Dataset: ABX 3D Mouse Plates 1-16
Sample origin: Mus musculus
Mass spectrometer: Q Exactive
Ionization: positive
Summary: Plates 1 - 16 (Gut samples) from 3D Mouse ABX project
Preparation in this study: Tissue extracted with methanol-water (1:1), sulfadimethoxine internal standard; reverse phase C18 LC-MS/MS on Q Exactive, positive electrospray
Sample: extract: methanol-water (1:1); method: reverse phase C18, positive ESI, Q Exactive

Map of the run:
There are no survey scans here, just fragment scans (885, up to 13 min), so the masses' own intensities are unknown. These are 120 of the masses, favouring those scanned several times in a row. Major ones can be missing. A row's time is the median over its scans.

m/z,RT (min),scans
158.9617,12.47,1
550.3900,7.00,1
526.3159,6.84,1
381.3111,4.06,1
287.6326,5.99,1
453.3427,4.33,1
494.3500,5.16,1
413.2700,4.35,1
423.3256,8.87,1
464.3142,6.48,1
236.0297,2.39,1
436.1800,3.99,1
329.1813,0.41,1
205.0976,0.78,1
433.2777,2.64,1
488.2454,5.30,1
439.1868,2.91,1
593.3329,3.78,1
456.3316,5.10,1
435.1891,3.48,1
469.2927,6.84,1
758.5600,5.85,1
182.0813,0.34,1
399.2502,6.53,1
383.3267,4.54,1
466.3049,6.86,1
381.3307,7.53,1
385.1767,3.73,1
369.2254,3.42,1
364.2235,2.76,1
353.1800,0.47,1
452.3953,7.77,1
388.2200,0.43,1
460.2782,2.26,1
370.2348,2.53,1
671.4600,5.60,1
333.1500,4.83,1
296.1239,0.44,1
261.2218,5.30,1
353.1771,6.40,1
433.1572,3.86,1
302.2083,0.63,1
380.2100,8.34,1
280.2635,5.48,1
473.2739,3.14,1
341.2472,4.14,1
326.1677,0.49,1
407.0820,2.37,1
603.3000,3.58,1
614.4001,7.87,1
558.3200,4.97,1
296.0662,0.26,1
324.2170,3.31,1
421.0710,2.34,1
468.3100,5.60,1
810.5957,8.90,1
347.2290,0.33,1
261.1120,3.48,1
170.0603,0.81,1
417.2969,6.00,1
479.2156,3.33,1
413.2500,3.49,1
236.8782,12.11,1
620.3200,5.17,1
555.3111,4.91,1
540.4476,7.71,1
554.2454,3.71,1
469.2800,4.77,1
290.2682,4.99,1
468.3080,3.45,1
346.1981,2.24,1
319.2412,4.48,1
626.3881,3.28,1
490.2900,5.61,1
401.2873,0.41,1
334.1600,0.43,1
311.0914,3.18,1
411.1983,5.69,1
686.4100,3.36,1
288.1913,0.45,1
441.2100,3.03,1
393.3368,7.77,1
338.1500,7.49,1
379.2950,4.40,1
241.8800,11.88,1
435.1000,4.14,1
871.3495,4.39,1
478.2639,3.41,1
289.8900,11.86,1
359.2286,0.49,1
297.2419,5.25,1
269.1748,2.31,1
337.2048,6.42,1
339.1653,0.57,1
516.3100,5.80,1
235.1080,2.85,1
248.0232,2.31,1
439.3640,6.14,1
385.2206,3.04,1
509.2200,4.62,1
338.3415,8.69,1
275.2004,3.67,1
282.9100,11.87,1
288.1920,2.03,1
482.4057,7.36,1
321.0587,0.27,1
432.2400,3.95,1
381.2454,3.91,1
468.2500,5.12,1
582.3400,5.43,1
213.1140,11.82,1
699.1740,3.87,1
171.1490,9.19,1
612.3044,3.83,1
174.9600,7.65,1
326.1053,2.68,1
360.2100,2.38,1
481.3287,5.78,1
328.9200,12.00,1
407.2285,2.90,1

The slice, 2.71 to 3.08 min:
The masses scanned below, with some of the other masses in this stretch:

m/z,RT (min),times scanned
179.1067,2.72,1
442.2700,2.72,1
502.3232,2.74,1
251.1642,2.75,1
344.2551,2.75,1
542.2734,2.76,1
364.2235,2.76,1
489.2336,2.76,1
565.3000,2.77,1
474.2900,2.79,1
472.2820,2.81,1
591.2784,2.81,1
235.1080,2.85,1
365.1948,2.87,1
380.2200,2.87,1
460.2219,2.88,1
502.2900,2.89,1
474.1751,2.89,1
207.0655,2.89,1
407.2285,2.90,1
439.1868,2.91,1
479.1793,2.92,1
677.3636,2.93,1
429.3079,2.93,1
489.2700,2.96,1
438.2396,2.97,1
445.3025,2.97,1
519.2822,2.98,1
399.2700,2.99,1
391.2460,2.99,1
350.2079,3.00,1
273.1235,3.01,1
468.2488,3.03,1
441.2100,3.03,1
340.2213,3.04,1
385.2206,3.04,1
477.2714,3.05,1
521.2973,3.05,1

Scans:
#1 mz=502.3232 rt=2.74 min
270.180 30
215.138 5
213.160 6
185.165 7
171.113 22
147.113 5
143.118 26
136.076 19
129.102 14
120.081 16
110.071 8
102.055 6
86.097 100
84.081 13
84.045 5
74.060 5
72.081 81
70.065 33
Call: Best ion formula, uncertain: C23H44N5O7+.
Fragment ions:
70.065: C4H8N+
72.081: C4H10N+
74.060: C3H8NO+
84.045: C4H6NO+
84.081: C5H10N+
86.097: C5H12N+
102.055: C4H8NO2+
110.071: C5H8N3+
120.081: C8H10N+
129.102: C6H13N2O+
136.076: C8H10NO+
143.118: C7H15N2O+
147.113: C6H15N2O2+
171.113: C8H15N2O2+
185.165: C10H21N2O+
213.160: C11H21N2O2+
270.180: C13H24N3O3+

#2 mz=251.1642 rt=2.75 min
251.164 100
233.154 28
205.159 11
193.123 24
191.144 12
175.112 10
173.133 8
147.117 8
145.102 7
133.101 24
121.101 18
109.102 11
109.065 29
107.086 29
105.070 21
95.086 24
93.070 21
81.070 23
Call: Likely formula C15H22O3 ([M+H]+, ion C15H23O3+).
Fragment ions:
81.070: C6H9+
93.070: C7H9+
95.086: C7H11+
105.070: C8H9+
107.086: C8H11+
109.065: C7H9O+
109.102: C8H13+
121.101: C9H13+
133.101: C10H13+
145.102: C11H13+
147.117: C11H15+
173.133: C13H17+
175.112: C12H15O+
191.144: C13H19O+
193.123: C12H17O2+
205.159: C14H21O+
233.154: C15H21O2+
251.164: C15H23O3+ (precursor)

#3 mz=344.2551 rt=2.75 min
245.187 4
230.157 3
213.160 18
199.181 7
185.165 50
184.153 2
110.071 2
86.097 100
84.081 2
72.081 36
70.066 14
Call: Likely formula C17H33N3O4 ([M+H]+, ion C17H34N3O4+).
Fragment ions:
70.066: C4H8N+
72.081: C4H10N+
86.097: C5H12N+
185.165: C10H21N2O+
199.181: C11H23N2O+
213.160: C11H21N2O2+
245.187: C12H25N2O3+
Candidates for C17H33N3O4 [M+H]+, with the chance of each:
Val-Ile-Ile, CCC(C)C(NC(=O)C(NC(=O)C(N)C(C)C)C(C)CC)C(=O)O, p=0.06
Val-Ile-Leu, CCC(C)C(NC(=O)C(N)C(C)C)C(=O)NC(CC(C)C)C(=O)O, p=0.04
Val-Leu-Ile, CCC(C)C(NC(=O)C(CC(C)C)NC(=O)C(N)C(C)C)C(=O)O, p=0.03
something else, p=0.87

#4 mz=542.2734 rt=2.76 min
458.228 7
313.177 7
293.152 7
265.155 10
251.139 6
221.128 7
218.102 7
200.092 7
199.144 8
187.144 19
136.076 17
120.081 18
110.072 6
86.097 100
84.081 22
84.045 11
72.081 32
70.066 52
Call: Likely formula C25H39N3O10 ([M+H]+, ion C25H40N3O10+). Class: Carboxylic acids and derivatives.
Fragment ions:
70.066: C4H8N+
72.081: C4H10N+
84.045: C4H6NO+
84.081: C5H10N+
86.097: C5H12N+
110.072: C5H8N3+
120.081: C8H10N+
136.076: C8H10NO+
187.144: C9H19N2O2+
199.144: C10H19N2O2+
200.092: C9H14NO4+
218.102: C9H16NO5+
251.139: C13H19N2O3+
265.155: C14H21N2O3+
313.177: C15H25N2O5+
458.228: C24H32N3O6+
Candidates for C25H39N3O10 [M+H]+, with the chance of each:
CCC(C)C(NC(=O)C(NCC(=O)C(O)C(O)C(O)CO)C(C)O)C(=O)NC(Cc1ccccc1)C(=O)O (in silico), p=0.17
something else, p=0.83

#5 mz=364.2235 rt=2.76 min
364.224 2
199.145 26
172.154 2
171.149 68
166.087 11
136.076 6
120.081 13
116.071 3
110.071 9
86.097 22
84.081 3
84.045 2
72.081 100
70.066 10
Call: [M+H]+ of C19H29N3O4; probably Val-Val-Phe, CC(C)C(N)C(=O)NC(C(=O)NC(Cc1ccccc1)C(=O)O)C(C)C or a near isomer.
Fragment ions:
70.066: C4H8N+
72.081: C4H10N+
86.097: C5H12N+
110.071: C5H8N3+
120.081: C8H10N+
136.076: C8H10NO+
166.087: C9H12NO2+
171.149: C9H19N2O+
199.145: C10H19N2O2+
364.224: C19H30N3O4+ (precursor)

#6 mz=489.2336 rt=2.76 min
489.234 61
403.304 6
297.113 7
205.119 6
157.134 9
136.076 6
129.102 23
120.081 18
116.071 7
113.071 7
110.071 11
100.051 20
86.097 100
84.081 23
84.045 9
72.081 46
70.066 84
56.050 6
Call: Best ion formula, uncertain: C22H34N4NaO7+. This ion alone may not settle the call.
Fragment ions:
56.050: C3H6N+
70.066: C4H8N+
72.081: C4H10N+
84.045: C4H6NO+
84.081: C5H10N+
86.097: C5H12N+
100.051: C3H6N3O+
110.071: C5H8N3+
113.071: C5H9N2O+
116.071: C5H10NO2+
120.081: C8H10N+
129.102: C6H13N2O+
136.076: C8H10NO+
157.134: C8H17N2O+
205.119: C8H17N2O4+
489.234: C22H34N4NaO7+ (precursor)

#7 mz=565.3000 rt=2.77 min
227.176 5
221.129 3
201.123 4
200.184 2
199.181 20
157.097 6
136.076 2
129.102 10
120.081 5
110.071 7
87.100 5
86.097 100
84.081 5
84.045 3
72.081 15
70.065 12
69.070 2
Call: Best ion formula, uncertain: C26H41N6O8+. A better scan would help confirm this.
Fragment ions:
70.065: C4H8N+
72.081: C4H10N+
84.081: C5H10N+
86.097: C5H12N+
110.071: C5H8N3+
120.081: C8H10N+
129.102: C6H13N2O+
157.097: C7H13N2O2+
199.181: C11H23N2O+
201.123: C9H17N2O3+
227.176: C12H23N2O2+

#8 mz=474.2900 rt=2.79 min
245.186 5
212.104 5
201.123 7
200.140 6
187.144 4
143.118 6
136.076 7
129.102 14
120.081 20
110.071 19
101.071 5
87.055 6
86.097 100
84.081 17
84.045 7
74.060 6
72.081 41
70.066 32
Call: Likely formula C21H39N5O7 ([M+H]+, ion C21H40N5O7+).
Fragment ions:
70.066: C4H8N+
72.081: C4H10N+
74.060: C3H8NO+
84.045: C4H6NO+
84.081: C5H10N+
86.097: C5H12N+
87.055: C3H7N2O+
101.071: C4H9N2O+
110.071: C5H8N3+
120.081: C8H10N+
129.102: C6H13N2O+
136.076: C8H10NO+
143.118: C7H15N2O+
187.144: C9H19N2O2+
200.140: C9H18N3O2+
201.123: C9H17N2O3+
212.104: C9H14N3O3+
245.186: C12H25N2O3+
Candidates for C21H39N5O7 [M+H]+, with the chance of each:
CC(C)CC(N)C(=O)NC(CC(=O)O)C(=O)NC(CCCCN)C(=O)NC(C(=O)O)C(C)C (in silico), p=0.05
CC(C)CC(N)C(=O)NC(CC(=O)O)C(=O)NC(C(=O)NC(CCCCN)C(=O)O)C(C)C (in silico), p=0.05
something else, p=0.90

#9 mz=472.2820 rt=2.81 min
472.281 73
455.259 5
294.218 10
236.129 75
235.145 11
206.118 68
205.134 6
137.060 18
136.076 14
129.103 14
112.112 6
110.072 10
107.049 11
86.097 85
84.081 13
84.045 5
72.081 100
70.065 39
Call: Likely formula C26H37N3O5 ([M+H]+, ion C26H38N3O5+). A better scan would help confirm this.
Fragment ions:
70.065: C4H8N+
72.081: C4H10N+
84.045: C4H6NO+
84.081: C5H10N+
86.097: C5H12N+
107.049: C7H7O+
110.072: C5H8N3+
112.112: C7H14N+
129.103: C6H13N2O+
136.076: C8H10NO+
137.060: C8H9O2+
205.134: C12H17N2O+
206.118: C12H16NO2+
235.145: C13H19N2O2+
236.129: C13H18NO3+
294.218: C16H28N3O2+
472.281: C26H38N3O5+ (precursor)
Candidates for C26H37N3O5 [M+H]+, with the chance of each:
COc1cc(CCC(=O)NCCCN(CCCCN)C(=O)CCc2ccc(O)cc2)ccc1O (in silico), p=0.10
COc1cc(CCC(=O)N(CCCCN)CCCNC(=O)CCc2ccc(O)cc2)ccc1O (in silico), p=0.04
something else, p=0.86

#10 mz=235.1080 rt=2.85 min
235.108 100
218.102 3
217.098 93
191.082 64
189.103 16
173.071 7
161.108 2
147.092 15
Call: [M+H]+ of C12H14N2O3; best candidate, uncertain: 4-(2-hydroxyethyl)-6,7-dimethyl-1H-quinoxaline-2,3-dione, Cc1cc2[nH]c(=O)c(=O)n(CCO)c2cc1C.
Fragment ions:
147.092: C9H11N2+
173.071: C10H9N2O+
189.103: C11H13N2O+
191.082: C10H11N2O2+
217.098: C12H13N2O2+
235.108: C12H15N2O3+ (precursor)
Candidates for C12H14N2O3 [M+H]+, with the chance of each:
4-(2-hydroxyethyl)-6,7-dimethyl-1H-quinoxaline-2,3-dione, Cc1cc2[nH]c(=O)c(=O)n(CCO)c2cc1C, p=0.56
something else, p=0.44

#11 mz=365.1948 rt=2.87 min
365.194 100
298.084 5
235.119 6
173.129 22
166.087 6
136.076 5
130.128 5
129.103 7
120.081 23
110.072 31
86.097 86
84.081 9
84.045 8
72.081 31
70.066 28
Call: Small ions: 173.129 C8H17N2O2+, 166.087 C9H12NO2+, 136.076 C8H10NO+, 129.103 C6H13N2O+, 120.081 C8H10N+, 86.097 C5H12N+, 84.081 C5H10N+, 84.045 C4H6NO+, 72.081 C4H10N+, 70.066 C4H8N+. Possible markers: 120.081 (phenylalanine immonium), 86.097 (leucine or isoleucine immonium), 70.066 (proline immonium).

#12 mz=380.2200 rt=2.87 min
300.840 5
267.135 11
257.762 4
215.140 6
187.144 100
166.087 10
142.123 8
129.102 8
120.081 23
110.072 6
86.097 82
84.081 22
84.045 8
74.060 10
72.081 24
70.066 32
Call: Tentatively Thr-Ile-Phe, CCC(C)C(NC(=O)C(N)C(C)O)C(=O)NC(Cc1ccccc1)C(=O)O or a related isomer (C19H29N3O5, [M+H]+).
Fragment ions:
70.066: C4H8N+
72.081: C4H10N+
74.060: C3H8NO+
84.045: C4H6NO+
84.081: C5H10N+
86.097: C5H12N+
110.072: C5H8N3+
120.081: C8H10N+
129.102: C6H13N2O+
142.123: C8H16NO+
166.087: C9H12NO2+
187.144: C9H19N2O2+
215.140: C10H19N2O3+
267.135: C13H19N2O4+
Candidates for C19H29N3O5 [M+H]+, with the chance of each:
Thr-Ile-Phe, CCC(C)C(NC(=O)C(N)C(C)O)C(=O)NC(Cc1ccccc1)C(=O)O, p=0.44
Thr-Leu-Phe, CC(C)CC(NC(=O)C(N)C(C)O)C(=O)NC(Cc1ccccc1)C(=O)O, p=0.07
something else, p=0.49

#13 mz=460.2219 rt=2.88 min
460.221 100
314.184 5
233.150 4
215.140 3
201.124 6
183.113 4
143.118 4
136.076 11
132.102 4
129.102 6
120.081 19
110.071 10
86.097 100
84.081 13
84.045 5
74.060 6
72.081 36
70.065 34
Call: Likely formula C25H31N3O4 ([M+Na]+, ion C25H31N3NaO4+).
Fragment ions:
70.065: C4H8N+
72.081: C4H10N+
74.060: C3H8NO+
84.045: C4H6NO+
84.081: C5H10N+
86.097: C5H12N+
110.071: C5H8N3+
120.081: C8H10N+
129.102: C6H13N2O+
136.076: C8H10NO+
143.118: C7H15N2O+
183.113: C9H15N2O2+
201.124: C9H17N2O3+
314.184: C16H25N3NaO2+
460.221: C25H31N3NaO4+ (precursor)
Candidates for C25H31N3O4 [M+Na]+, with the chance of each:
Dicoumaroyl Spermidine, O=C(C=Cc1ccc(O)cc1)NCCCCNCCCNC(=O)C=Cc1ccc(O)cc1, p=0.14
O=C1CC(c2ccc(O)cc2)NCCCN(C(=O)C=Cc2ccc(O)cc2)CCCCN1, p=0.13
Lunarine, O=C1CCC23C=CC(=O)NCCCCNCCCNC(=O)C=Cc4ccc(c2c4)OC3C1, p=0.08
something else, p=0.65

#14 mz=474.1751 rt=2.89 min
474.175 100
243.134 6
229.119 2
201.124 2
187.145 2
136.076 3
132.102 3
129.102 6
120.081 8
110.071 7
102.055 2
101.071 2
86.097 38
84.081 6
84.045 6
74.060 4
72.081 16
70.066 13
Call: Small ions: 136.076 C8H10NO+, 120.081 C8H10N+, 110.071 C5H8N3+, 102.055 C4H8NO2+, 101.071 C4H9N2O+, 86.097 C5H12N+, 84.081 C5H10N+, 84.045 C4H6NO+, 74.060 C3H8NO+, 72.081 C4H10N+, 70.066 C4H8N+. Possible markers: 120.081 (phenylalanine immonium), 110.071 (histidine immonium), 86.097 (leucine or isoleucine immonium).

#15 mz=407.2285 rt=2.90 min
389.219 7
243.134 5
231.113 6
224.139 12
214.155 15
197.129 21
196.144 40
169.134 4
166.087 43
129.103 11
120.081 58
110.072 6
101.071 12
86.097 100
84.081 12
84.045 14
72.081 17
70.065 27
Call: Tentatively Gln-Leu-Phe, CC(C)CC(NC(=O)C(N)CCC(N)=O)C(=O)NC(Cc1ccccc1)C(=O)O or a related isomer (C20H30N4O5, [M+H]+).
Fragment ions:
70.065: C4H8N+
72.081: C4H10N+
84.045: C4H6NO+
84.081: C5H10N+
86.097: C5H12N+
101.071: C4H9N2O+
110.072: C5H8N3+
120.081: C8H10N+
129.103: C6H13N2O+
166.087: C9H12NO2+
169.134: C9H17N2O+
196.144: C10H18N3O+
197.129: C10H17N2O2+
214.155: C10H20N3O2+
224.139: C11H18N3O2+
231.113: C13H15N2O2+
243.134: C11H19N2O4+
389.219: C20H29N4O4+
Candidates for C20H30N4O5 [M+H]+, with the chance of each:
Gln-Leu-Phe, CC(C)CC(NC(=O)C(N)CCC(N)=O)C(=O)NC(Cc1ccccc1)C(=O)O, p=0.22
Gln-Ile-Phe, CCC(C)C(NC(=O)C(N)CCC(N)=O)C(=O)NC(Cc1ccccc1)C(=O)O, p=0.07
something else, p=0.71

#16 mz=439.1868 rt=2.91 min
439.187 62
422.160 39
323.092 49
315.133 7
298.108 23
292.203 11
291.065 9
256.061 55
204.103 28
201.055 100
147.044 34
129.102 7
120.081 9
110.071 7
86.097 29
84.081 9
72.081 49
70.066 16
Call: Best ion formula, uncertain: C24H27N2O6+.
Fragment ions:
70.066: C4H8N+
72.081: C4H10N+
84.081: C5H10N+
86.097: C5H12N+
120.081: C8H10N+
129.102: C6H13N2O+
147.044: C9H7O2+
201.055: C12H9O3+
204.103: C12H14NO2+
256.061: C14H10NO4+
291.065: C18H11O4+
298.108: C17H16NO4+
323.092: C19H15O5+
422.160: C24H24NO6+
439.187: C24H27N2O6+ (precursor)

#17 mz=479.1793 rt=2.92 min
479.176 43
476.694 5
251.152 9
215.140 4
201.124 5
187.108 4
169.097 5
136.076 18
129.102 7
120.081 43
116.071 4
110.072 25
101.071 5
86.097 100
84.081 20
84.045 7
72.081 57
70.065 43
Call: Small ions: 136.076 C8H10NO+, 120.081 C8H10N+, 110.072 C5H8N3+, 101.071 C4H9N2O+, 86.097 C5H12N+, 84.081 C5H10N+, 84.045 C4H6NO+, 72.081 C4H10N+, 70.065 C4H8N+. Possible markers: 136.076 (tyrosine immonium), 120.081 (phenylalanine immonium), 110.072 (histidine immonium).

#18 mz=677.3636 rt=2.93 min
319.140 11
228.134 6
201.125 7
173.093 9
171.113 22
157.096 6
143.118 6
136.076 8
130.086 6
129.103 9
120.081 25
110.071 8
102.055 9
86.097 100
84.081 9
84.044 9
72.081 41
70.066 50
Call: Small ions: 173.093 C7H13N2O3+, 171.113 C8H15N2O2+, 143.118 C7H15N2O+, 136.076 C8H10NO+, 130.086 C6H12NO2+, 129.103 C6H13N2O+, 120.081 C8H10N+, 110.071 C5H8N3+, 102.055 C4H8NO2+, 86.097 C5H12N+, 84.081 C5H10N+, 84.044 C4H6NO+, 72.081 C4H10N+, 70.066 C4H8N+. Possible markers: 120.081 (phenylalanine immonium), 86.097 (leucine or isoleucine immonium), 70.066 (proline immonium).

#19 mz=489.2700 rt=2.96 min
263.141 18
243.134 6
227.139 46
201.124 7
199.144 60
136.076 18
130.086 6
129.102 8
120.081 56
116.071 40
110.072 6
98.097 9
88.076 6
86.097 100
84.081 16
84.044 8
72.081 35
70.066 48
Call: Best ion formula, uncertain: C25H37N4O6+. This ion alone may not settle the call.
Fragment ions:
70.066: C4H8N+
72.081: C4H10N+
84.044: C4H6NO+
84.081: C5H10N+
86.097: C5H12N+
88.076: C4H10NO+
98.097: C6H12N+
110.072: C5H8N3+
116.071: C5H10NO2+
120.081: C8H10N+
129.102: C6H13N2O+
130.086: C6H12NO2+
136.076: C8H10NO+
199.144: C10H19N2O2+
201.124: C9H17N2O3+
227.139: C11H19N2O3+
243.134: C11H19N2O4+
263.141: C14H19N2O3+

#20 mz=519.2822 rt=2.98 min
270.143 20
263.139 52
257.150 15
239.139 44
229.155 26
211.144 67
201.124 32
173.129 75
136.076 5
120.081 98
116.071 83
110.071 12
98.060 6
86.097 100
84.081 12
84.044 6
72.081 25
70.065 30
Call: Likely formula C26H38N4O7 ([M+H]+, ion C26H39N4O7+). A better scan would help confirm this.
Fragment ions:
70.065: C4H8N+
72.081: C4H10N+
84.044: C4H6NO+
84.081: C5H10N+
86.097: C5H12N+
98.060: C5H8NO+
110.071: C5H8N3+
116.071: C5H10NO2+
120.081: C8H10N+
136.076: C8H10NO+
173.129: C8H17N2O2+
201.124: C9H17N2O3+
211.144: C11H19N2O2+
229.155: C11H21N2O3+
239.139: C12H19N2O3+
257.150: C12H21N2O4+
263.139: C14H19N2O3+

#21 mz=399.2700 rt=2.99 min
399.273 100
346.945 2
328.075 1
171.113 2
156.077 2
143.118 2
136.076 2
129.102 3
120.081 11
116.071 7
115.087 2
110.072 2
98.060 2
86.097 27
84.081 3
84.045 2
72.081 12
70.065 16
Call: Small ions: 143.118 C7H15N2O+, 120.081 C8H10N+, 116.071 C5H10NO2+, 115.087 C5H11N2O+, 110.072 C5H8N3+, 98.060 C5H8NO+, 86.097 C5H12N+, 84.081 C5H10N+, 84.045 C4H6NO+, 72.081 C4H10N+, 70.065 C4H8N+. Possible markers: 120.081 (phenylalanine immonium), 86.097 (leucine or isoleucine immonium), 70.065 (proline immonium).

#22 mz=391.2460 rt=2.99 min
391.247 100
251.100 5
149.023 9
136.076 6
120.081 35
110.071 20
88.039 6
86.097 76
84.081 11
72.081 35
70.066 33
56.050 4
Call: Small ions: 120.081 C8H10N+, 110.071 C5H8N3+, 88.039 C3H6NO2+, 86.097 C5H12N+, 84.081 C5H10N+, 72.081 C4H10N+, 70.066 C4H8N+, 56.050 C3H6N+. Possible markers: 120.081 (phenylalanine immonium), 110.071 (histidine immonium), 86.097 (leucine or isoleucine immonium). Formula candidates: C19H31N6O3+, score 0.10.

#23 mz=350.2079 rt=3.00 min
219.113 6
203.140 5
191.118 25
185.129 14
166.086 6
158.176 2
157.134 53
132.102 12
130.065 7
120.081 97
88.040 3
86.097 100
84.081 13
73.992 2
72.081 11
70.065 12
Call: Likely formula C18H27N3O4 ([M+H]+, ion C18H28N3O4+).
Fragment ions:
70.065: C4H8N+
72.081: C4H10N+
84.081: C5H10N+
86.097: C5H12N+
120.081: C8H10N+
130.065: C9H8N+
132.102: C6H14NO2+
157.134: C8H17N2O+
166.086: C9H12NO2+
185.129: C9H17N2O2+
191.118: C11H15N2O+
203.140: C9H19N2O3+
219.113: C12H15N2O2+
Candidates for C18H27N3O4 [M+H]+, with the chance of each:
Ala-Phe-Leu, CC(C)CC(NC(=O)C(Cc1ccccc1)NC(=O)C(C)N)C(=O)O, p=0.16
Ala-Phe-Ile, CCC(C)C(NC(=O)C(Cc1ccccc1)NC(=O)C(C)N)C(=O)O, p=0.12
something else, p=0.72

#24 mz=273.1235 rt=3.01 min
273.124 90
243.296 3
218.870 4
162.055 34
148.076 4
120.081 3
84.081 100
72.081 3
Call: Composition C15H17N2O3+; not identified further.
Fragment ions:
84.081: C5H10N+
148.076: C9H10NO+
162.055: C9H8NO2+
273.124: C15H17N2O3+ (precursor)
Candidates for C15H16N2O3 [M+H]+, with the chance of each:
N-(2-oxochromen-6-yl)piperidine-2-carboxamide, O=C(Nc1ccc2oc(=O)ccc2c1)C1CCCCN1, p=0.10
something else, p=0.90

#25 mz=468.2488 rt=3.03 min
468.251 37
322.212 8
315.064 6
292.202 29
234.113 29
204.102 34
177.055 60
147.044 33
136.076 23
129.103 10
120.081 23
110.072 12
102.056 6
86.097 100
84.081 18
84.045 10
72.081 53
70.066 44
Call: Tentatively COc1cc(C=CC(=O)N(CCCCN)CCCNC(=O)C=Cc2ccc(O)cc2)ccc1O or a related isomer (C26H33N3O5, [M+H]+). Class: Cinnamic acids and derivatives.
Fragment ions:
70.066: C4H8N+
72.081: C4H10N+
84.045: C4H6NO+
84.081: C5H10N+
86.097: C5H12N+
102.056: C4H8NO2+
110.072: C5H8N3+
120.081: C8H10N+
129.103: C6H13N2O+
136.076: C8H10NO+
147.044: C9H7O2+
177.055: C10H9O3+
204.102: C12H14NO2+
234.113: C13H16NO3+
292.202: C16H26N3O2+
322.212: C17H28N3O3+
468.251: C26H34N3O5+ (precursor)
Candidates for C26H33N3O5 [M+H]+, with the chance of each:
COc1cc(C=CC(=O)N(CCCCN)CCCNC(=O)C=Cc2ccc(O)cc2)ccc1O, p=0.08
COc1cc(C=CC(=O)NCCCCNCCCNC(=O)C=Cc2ccc(O)cc2)ccc1O, p=0.07
COc1cc(C=CC(=O)NCCCN(CCCCN)C(=O)C=Cc2ccc(O)cc2)ccc1O, p=0.06
COc1cc(C=CC(=O)NCCCNCCCCNC(=O)C=Cc2ccc(O)cc2)ccc1O, p=0.06
something else, p=0.73

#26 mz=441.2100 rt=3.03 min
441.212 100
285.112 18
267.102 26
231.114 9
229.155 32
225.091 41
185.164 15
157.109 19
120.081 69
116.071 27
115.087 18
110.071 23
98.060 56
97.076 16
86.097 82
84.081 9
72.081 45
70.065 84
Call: Small ions: 157.109 C6H13N4O+, 120.081 C8H10N+, 116.071 C5H10NO2+, 115.087 C5H11N2O+, 110.071 C5H8N3+, 98.060 C5H8NO+, 97.076 C5H9N2+, 86.097 C5H12N+, 84.081 C5H10N+, 72.081 C4H10N+, 70.065 C4H8N+. Possible markers: 120.081 (phenylalanine immonium), 110.071 (histidine immonium), 86.097 (leucine or isoleucine immonium). Formula candidates: C18H29N6O7+, score 0.12.

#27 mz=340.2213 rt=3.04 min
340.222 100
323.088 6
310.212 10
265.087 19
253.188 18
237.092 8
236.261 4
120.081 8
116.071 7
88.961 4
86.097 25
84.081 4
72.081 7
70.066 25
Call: Mass differences fit CH2O to 310.212. Small ions: 120.081 C8H10N+, 116.071 C5H10NO2+, 86.097 C5H12N+, 84.081 C5H10N+, 72.081 C4H10N+, 70.066 C4H8N+. Possible markers: 120.081 (phenylalanine immonium), 86.097 (leucine or isoleucine immonium), 84.081 (lysine or pipecolate immonium).

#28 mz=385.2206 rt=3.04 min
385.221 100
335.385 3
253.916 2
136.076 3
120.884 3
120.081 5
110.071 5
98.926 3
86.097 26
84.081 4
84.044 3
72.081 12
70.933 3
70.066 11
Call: Small ions: 120.081 C8H10N+, 110.071 C5H8N3+, 86.097 C5H12N+, 84.081 C5H10N+, 84.044 C4H6NO+, 72.081 C4H10N+, 70.066 C4H8N+. Possible markers: 120.081 (phenylalanine immonium), 110.071 (histidine immonium), 86.097 (leucine or isoleucine immonium).

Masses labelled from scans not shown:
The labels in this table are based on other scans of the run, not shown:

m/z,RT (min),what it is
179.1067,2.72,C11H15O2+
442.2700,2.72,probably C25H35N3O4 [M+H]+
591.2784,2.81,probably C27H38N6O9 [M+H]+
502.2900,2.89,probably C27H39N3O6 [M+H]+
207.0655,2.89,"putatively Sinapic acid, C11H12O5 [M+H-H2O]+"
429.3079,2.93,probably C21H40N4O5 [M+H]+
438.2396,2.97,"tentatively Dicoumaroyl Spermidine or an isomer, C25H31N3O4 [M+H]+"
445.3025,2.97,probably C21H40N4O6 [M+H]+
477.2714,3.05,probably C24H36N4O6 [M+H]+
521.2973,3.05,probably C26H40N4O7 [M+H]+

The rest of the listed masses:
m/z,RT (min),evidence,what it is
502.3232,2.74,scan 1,tentatively C23H44N5O7+
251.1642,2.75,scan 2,probably C15H22O3 [M+H]+
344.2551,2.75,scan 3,probably C17H33N3O4 [M+H]+
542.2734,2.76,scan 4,probably C25H39N3O10 [M+H]+
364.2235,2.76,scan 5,"likely Val-Val-Phe or an isomer, C19H29N3O4 [M+H]+"
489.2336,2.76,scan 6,tentatively C22H34N4NaO7+
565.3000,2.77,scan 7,tentatively C26H41N6O8+
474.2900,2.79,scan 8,probably C21H39N5O7 [M+H]+
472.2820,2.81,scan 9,probably C26H37N3O5 [M+H]+
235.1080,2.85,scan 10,"tentatively 4-(2-hydroxyethyl)-6,7-dimethyl-1H-quinoxaline-2,3-dione, C12H14N2O3 [M+H]+"
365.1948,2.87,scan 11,no label
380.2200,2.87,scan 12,"tentatively Thr-Ile-Phe or an isomer, C19H29N3O5 [M+H]+"
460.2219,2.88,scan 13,probably C25H31N3O4 [M+Na]+
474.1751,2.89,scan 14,no label
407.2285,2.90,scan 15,"tentatively Gln-Leu-Phe or an isomer, C20H30N4O5 [M+H]+"
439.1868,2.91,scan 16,tentatively C24H27N2O6+
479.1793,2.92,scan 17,no label
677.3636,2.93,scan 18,no label
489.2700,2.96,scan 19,tentatively C25H37N4O6+
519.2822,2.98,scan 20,probably C26H38N4O7 [M+H]+
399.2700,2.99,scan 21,no label
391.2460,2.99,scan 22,no label
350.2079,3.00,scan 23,probably C18H27N3O4 [M+H]+
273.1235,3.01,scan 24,C15H17N2O3+
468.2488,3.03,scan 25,"tentatively COc1cc(C=CC(=O)N(CCCCN)CCCNC(=O)C=Cc2ccc(O)cc2)ccc1O or an isomer, C26H33N3O5 [M+H]+"
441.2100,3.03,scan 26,no label
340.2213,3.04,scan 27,no label
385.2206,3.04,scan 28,no label